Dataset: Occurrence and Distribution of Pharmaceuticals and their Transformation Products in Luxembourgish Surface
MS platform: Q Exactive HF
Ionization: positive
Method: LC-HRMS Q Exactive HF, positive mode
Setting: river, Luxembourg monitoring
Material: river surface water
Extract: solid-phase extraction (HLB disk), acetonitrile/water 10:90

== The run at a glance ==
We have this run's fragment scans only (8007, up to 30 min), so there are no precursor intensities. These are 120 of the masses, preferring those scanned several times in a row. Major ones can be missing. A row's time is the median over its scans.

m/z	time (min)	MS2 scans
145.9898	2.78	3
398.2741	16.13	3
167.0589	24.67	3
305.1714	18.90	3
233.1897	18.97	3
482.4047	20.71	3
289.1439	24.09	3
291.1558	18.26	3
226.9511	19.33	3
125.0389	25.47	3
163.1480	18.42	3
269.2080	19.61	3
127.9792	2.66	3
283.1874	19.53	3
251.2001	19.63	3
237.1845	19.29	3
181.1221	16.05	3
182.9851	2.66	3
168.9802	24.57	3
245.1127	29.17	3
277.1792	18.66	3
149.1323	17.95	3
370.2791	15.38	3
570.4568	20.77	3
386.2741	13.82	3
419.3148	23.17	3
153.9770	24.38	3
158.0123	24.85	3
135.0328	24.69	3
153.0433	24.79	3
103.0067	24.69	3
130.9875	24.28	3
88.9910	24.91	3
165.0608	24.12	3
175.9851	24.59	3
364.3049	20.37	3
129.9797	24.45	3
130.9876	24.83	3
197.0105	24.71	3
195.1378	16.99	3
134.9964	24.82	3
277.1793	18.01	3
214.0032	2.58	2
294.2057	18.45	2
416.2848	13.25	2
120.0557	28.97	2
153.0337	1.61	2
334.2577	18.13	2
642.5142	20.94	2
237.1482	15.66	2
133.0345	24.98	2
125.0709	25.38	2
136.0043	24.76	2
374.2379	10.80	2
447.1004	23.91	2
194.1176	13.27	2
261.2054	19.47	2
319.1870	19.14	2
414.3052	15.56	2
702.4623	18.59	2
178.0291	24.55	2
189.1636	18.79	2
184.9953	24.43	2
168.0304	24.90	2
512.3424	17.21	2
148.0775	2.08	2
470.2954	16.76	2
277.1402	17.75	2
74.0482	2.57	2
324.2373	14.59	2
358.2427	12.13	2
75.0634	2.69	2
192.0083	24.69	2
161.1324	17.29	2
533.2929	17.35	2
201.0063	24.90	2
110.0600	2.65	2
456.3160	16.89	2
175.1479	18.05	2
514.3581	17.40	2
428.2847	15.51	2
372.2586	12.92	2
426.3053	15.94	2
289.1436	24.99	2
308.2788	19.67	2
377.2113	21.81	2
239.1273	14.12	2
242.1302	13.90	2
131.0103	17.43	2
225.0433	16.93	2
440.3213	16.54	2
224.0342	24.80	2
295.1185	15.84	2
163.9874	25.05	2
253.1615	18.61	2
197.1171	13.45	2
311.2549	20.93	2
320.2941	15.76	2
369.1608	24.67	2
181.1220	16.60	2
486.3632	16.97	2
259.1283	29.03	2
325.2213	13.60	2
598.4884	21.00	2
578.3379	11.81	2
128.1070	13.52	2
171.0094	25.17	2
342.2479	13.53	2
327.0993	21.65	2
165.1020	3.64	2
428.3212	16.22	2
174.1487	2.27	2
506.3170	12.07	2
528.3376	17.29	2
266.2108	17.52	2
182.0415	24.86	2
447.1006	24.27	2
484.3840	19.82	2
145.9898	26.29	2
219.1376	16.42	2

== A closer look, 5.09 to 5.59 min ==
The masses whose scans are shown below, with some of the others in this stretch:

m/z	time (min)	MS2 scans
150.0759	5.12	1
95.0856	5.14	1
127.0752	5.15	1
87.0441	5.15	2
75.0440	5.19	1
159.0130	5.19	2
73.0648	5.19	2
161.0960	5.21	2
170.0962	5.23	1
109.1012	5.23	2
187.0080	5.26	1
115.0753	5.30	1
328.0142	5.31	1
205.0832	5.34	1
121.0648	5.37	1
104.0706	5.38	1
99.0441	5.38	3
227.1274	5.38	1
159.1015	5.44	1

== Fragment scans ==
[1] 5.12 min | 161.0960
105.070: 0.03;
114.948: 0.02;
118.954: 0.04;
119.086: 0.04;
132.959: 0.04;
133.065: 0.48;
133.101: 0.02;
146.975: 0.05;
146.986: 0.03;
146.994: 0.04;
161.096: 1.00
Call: Composition C11H13O+; not identified further.
Fragment ions: 161.096 C11H13O+ (precursor); 133.101 C10H13+; 133.065 C9H9O+; 119.086 C9H11+; 105.070 C8H9+

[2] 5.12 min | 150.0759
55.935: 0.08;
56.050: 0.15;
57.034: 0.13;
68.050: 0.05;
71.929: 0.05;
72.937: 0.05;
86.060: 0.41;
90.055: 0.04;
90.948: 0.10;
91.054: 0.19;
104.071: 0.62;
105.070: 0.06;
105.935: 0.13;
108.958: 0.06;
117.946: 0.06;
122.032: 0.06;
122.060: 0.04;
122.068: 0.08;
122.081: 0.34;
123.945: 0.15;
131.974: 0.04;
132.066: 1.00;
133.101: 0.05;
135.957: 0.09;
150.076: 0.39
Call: Likely formula C5H11NO4 ([M+H]+, ion C5H12NO4+).
Fragment ions: 150.076 C5H12NO4+ (precursor); 132.066 C5H10NO3+; 122.081 C4H12NO3+; 104.071 C4H10NO2+; 90.055 C3H8NO2+; 86.060 C4H8NO+; 68.050 C4H6N+; 57.034 C3H5O+; 56.050 C3H6N+
Chance of each structure for C5H11NO4 [M+H]+: N-[1,3-dihydroxy-2-(hydroxymethyl)propan-2-yl]formamide, O=CNC(CO)(CO)CO 0.24; N-(2,3,4-trihydroxybutyl)formamide, O=CNCC(O)C(O)CO 0.06; other 0.70

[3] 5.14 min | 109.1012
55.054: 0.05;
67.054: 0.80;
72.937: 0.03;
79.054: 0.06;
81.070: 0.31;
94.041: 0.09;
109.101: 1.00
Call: Composition C8H13+; not identified further.
Fragment ions: 109.101 C8H13+ (precursor); 81.070 C6H9+; 79.054 C6H7+; 67.054 C5H7+; 55.054 C4H7+

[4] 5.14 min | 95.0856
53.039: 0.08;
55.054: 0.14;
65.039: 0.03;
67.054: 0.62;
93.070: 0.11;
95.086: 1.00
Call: Composition C7H11+; not identified further.
Fragment ions: 95.086 C7H11+ (precursor); 67.054 C5H7+; 65.039 C5H5+; 55.054 C4H7+; 53.039 C4H5+
Chance of each structure for C7H12O [M+H-H2O]+: 2E,4Z-Heptadien-1-ol, CCC=CC=CCO 0.11; other 0.89

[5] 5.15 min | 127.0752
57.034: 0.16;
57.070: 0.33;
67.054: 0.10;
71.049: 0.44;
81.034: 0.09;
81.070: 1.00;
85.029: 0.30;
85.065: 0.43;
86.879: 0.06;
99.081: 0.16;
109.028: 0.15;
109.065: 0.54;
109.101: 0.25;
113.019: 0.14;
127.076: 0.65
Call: Composition C7H11O2+; not identified further.
Fragment ions: 127.076 C7H11O2+ (precursor); 109.065 C7H9O+; 99.081 C6H11O+; 85.065 C5H9O+; 85.029 C4H5O2+; 81.070 C6H9+; 81.034 C5H5O+; 71.049 C4H7O+; 67.054 C5H7+; 57.070 C4H9+; 57.034 C3H5O+

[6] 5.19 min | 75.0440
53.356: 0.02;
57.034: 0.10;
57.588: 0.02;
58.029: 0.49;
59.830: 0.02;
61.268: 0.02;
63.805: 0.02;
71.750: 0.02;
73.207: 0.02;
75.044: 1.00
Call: Likely formula C3H6O2 ([M+H]+, ion C3H7O2+).

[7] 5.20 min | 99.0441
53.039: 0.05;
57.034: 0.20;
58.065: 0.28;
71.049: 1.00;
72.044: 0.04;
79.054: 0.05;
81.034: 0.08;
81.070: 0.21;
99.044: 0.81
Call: Composition C5H7O2+; not identified further.
Fragment ions: 99.044 C5H7O2+ (precursor); 81.034 C5H5O+; 71.049 C4H7O+; 57.034 C3H5O+; 53.039 C4H5+

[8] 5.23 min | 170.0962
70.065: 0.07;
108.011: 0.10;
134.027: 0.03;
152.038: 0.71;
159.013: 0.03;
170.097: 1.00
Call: Probably not a sample metabolite as such: calcium adduct ion, CaC6H16N3+.

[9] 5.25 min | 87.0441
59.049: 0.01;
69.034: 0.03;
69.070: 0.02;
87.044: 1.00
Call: Likely formula C4H6O2 ([M+H]+, ion C4H7O2+). This scan alone may not settle the call.
Fragment ions: 87.044 C4H7O2+ (precursor); 69.034 C4H5O+; 59.049 C3H7O+
Chance of each structure for C4H6O2 [M+H]+: CC(O)=CC=O 0.25; 1,4-Butynediol, OCC#CCO 0.07; buta-1,3-diene-2,3-diol, C=C(O)C(=C)O 0.07; oxetane-2-carbaldehyde, O=CC1CCO1 0.04; other 0.57

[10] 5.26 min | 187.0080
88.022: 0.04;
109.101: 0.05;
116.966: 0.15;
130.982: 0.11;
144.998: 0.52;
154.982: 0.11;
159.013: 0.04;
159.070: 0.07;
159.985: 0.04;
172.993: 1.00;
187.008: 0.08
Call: Neutral losses: CH4O to 154.982, C2H2O to 144.998.

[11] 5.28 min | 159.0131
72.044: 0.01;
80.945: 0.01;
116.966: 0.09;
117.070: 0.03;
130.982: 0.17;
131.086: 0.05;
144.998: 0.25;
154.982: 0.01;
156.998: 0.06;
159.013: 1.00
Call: Likely inorganic or metal-containing ion. This scan alone may not settle the call.

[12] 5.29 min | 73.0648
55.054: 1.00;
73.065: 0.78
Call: Likely formula C4H8O ([M+H]+, ion C4H9O+).
Fragment ions: 73.065 C4H9O+ (precursor); 55.054 C4H7+
Chance of each structure for C4H8O [M+H]+: Butanone, CCC(C)=O 0.29; 2-methylpropanal, CC(C)C=O 0.11; other 0.60

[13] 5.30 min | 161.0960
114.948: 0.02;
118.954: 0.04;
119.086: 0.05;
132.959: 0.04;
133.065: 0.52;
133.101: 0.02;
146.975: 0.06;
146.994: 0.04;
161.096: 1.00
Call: Composition C11H13O+; not identified further.
Fragment ions: 161.096 C11H13O+ (precursor); 133.101 C10H13+; 133.065 C9H9O+; 119.086 C9H11+

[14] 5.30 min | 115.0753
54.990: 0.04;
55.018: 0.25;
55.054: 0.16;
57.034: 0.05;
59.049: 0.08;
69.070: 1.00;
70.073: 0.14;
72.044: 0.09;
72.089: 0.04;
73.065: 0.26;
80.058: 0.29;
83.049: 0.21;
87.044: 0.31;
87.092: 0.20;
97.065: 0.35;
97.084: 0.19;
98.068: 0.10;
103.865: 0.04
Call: Likely formula C6H10O2 ([M+H]+, ion C6H11O2+).
Fragment ions: 97.065 C6H9O+; 87.044 C4H7O2+; 83.049 C5H7O+; 73.065 C4H9O+; 69.070 C5H9+; 59.049 C3H7O+; 57.034 C3H5O+; 55.054 C4H7+; 55.018 C3H3O+
Chance of each structure for C6H10O2 [M+H]+: Caprolactone, O=C1CCCCCO1 0.26; 3-hexenoic acid, CCC=CCC(=O)O 0.09; 5-Hexanolide, CC1CCCC(=O)O1 0.04; 4-Methyl-2-pentenoic acid, CC(C)C=CC(=O)O 0.04; other 0.57

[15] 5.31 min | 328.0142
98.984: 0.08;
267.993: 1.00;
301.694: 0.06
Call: Neutral losses: C2H4O2 to 267.993. Ranked ion formulas (unconfirmed): C12H11ClN3O4S+ 0.11.

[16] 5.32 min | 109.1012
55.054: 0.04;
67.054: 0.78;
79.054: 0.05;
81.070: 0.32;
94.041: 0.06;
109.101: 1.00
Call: Composition C8H13+; not identified further.
Fragment ions: 109.101 C8H13+ (precursor); 81.070 C6H9+; 79.054 C6H7+; 67.054 C5H7+; 55.054 C4H7+

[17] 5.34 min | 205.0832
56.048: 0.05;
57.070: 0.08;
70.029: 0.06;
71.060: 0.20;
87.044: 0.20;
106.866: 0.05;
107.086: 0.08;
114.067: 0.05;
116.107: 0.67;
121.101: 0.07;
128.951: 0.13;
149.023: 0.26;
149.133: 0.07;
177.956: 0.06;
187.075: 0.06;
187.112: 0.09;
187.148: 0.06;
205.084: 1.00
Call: Composition C10H14NaO3+; not identified further. Another ion of the same compound would help confirm this.

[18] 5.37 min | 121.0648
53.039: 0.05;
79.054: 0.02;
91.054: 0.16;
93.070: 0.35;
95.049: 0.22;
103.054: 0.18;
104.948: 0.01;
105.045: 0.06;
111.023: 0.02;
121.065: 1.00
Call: Composition C8H9O+; not identified further.
Fragment ions: 121.065 C8H9O+ (precursor); 103.054 C8H7+; 95.049 C6H7O+; 93.070 C7H9+; 91.054 C7H7+; 79.054 C6H7+; 53.039 C4H5+

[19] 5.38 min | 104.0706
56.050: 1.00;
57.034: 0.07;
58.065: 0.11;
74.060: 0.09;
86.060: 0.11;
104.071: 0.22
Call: Composition C4H10NO2+; not identified further.
Fragment ions: 104.071 C4H10NO2+ (precursor); 86.060 C4H8NO+; 74.060 C3H8NO+; 58.065 C3H8N+; 57.034 C3H5O+; 56.050 C3H6N+

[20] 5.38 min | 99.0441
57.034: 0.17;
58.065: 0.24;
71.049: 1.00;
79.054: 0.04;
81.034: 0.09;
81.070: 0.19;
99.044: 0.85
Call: Composition C5H7O2+; not identified further.
Fragment ions: 99.044 C5H7O2+ (precursor); 81.034 C5H5O+; 71.049 C4H7O+; 57.034 C3H5O+

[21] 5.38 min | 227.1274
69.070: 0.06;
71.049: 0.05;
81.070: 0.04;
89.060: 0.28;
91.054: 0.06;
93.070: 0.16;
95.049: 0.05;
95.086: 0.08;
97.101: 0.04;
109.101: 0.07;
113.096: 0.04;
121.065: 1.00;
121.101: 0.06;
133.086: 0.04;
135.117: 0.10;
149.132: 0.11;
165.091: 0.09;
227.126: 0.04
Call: Likely formula C12H18O4 ([M+H]+, ion C12H19O4+).
Fragment ions: 227.126 C12H19O4+ (precursor); 165.091 C10H13O2+; 149.132 C11H17+; 135.117 C10H15+; 133.086 C6H13O3+; 121.101 C9H13+; 121.065 C8H9O+; 113.096 C7H13O+; 109.101 C8H13+; 97.101 C7H13+; 95.086 C7H11+; 95.049 C6H7O+; 93.070 C7H9+; 91.054 C7H7+; 89.060 C4H9O2+; 81.070 C6H9+; 71.049 C4H7O+; 69.070 C5H9+
Chance of each structure for C12H18O4 [M+H]+: 2-[2-(2-phenoxyethoxy)ethoxy]ethanol, OCCOCCOCCOc1ccccc1 0.43; other 0.57

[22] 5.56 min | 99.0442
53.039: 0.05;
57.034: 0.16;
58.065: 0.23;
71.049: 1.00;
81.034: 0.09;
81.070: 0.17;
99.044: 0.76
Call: Composition C5H7O2+; not identified further.
Fragment ions: 99.044 C5H7O2+ (precursor); 81.034 C5H5O+; 71.049 C4H7O+; 57.034 C3H5O+; 53.039 C4H5+

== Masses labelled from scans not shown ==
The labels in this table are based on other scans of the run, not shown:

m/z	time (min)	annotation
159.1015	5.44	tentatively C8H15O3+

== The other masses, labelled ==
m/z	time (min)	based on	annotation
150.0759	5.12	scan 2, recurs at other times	probably C5H11NO4 [M+H]+ (perhaps background, or a peak's tail)
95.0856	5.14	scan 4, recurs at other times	C7H11+ (perhaps background, or a peak's tail)
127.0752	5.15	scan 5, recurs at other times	C7H11O2+ (perhaps background, or a peak's tail)
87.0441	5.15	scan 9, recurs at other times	probably C4H6O2 [M+H]+ (perhaps background, or a peak's tail)
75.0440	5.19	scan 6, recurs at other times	probably C3H6O2 [M+H]+ (perhaps background, or a peak's tail)
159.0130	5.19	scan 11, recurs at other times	probably an inorganic or metal-containing ion (perhaps background, or a peak's tail)
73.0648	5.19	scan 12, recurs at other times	probably C4H8O [M+H]+ (perhaps background, or a peak's tail)
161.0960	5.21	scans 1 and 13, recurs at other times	C11H13O+ (perhaps background, or a peak's tail)
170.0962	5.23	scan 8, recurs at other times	probably a calcium adduct ion (perhaps background, or a peak's tail)
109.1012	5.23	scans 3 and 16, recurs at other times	C8H13+ (perhaps background, or a peak's tail)
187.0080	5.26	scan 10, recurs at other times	unknown (perhaps background, or a peak's tail)
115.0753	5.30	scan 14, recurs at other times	probably C6H10O2 [M+H]+ (perhaps background, or a peak's tail)
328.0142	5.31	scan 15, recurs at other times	unknown (perhaps background, or a peak's tail)
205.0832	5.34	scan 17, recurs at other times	probably C10H14NaO3+ (perhaps background, or a peak's tail)
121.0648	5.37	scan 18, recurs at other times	C8H9O+ (perhaps background, or a peak's tail)
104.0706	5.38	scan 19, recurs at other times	C4H10NO2+ (perhaps background, or a peak's tail)
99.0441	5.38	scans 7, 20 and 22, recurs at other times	C5H7O2+ (perhaps background, or a peak's tail)
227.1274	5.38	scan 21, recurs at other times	probably C12H18O4 [M+H]+ (perhaps background, or a peak's tail)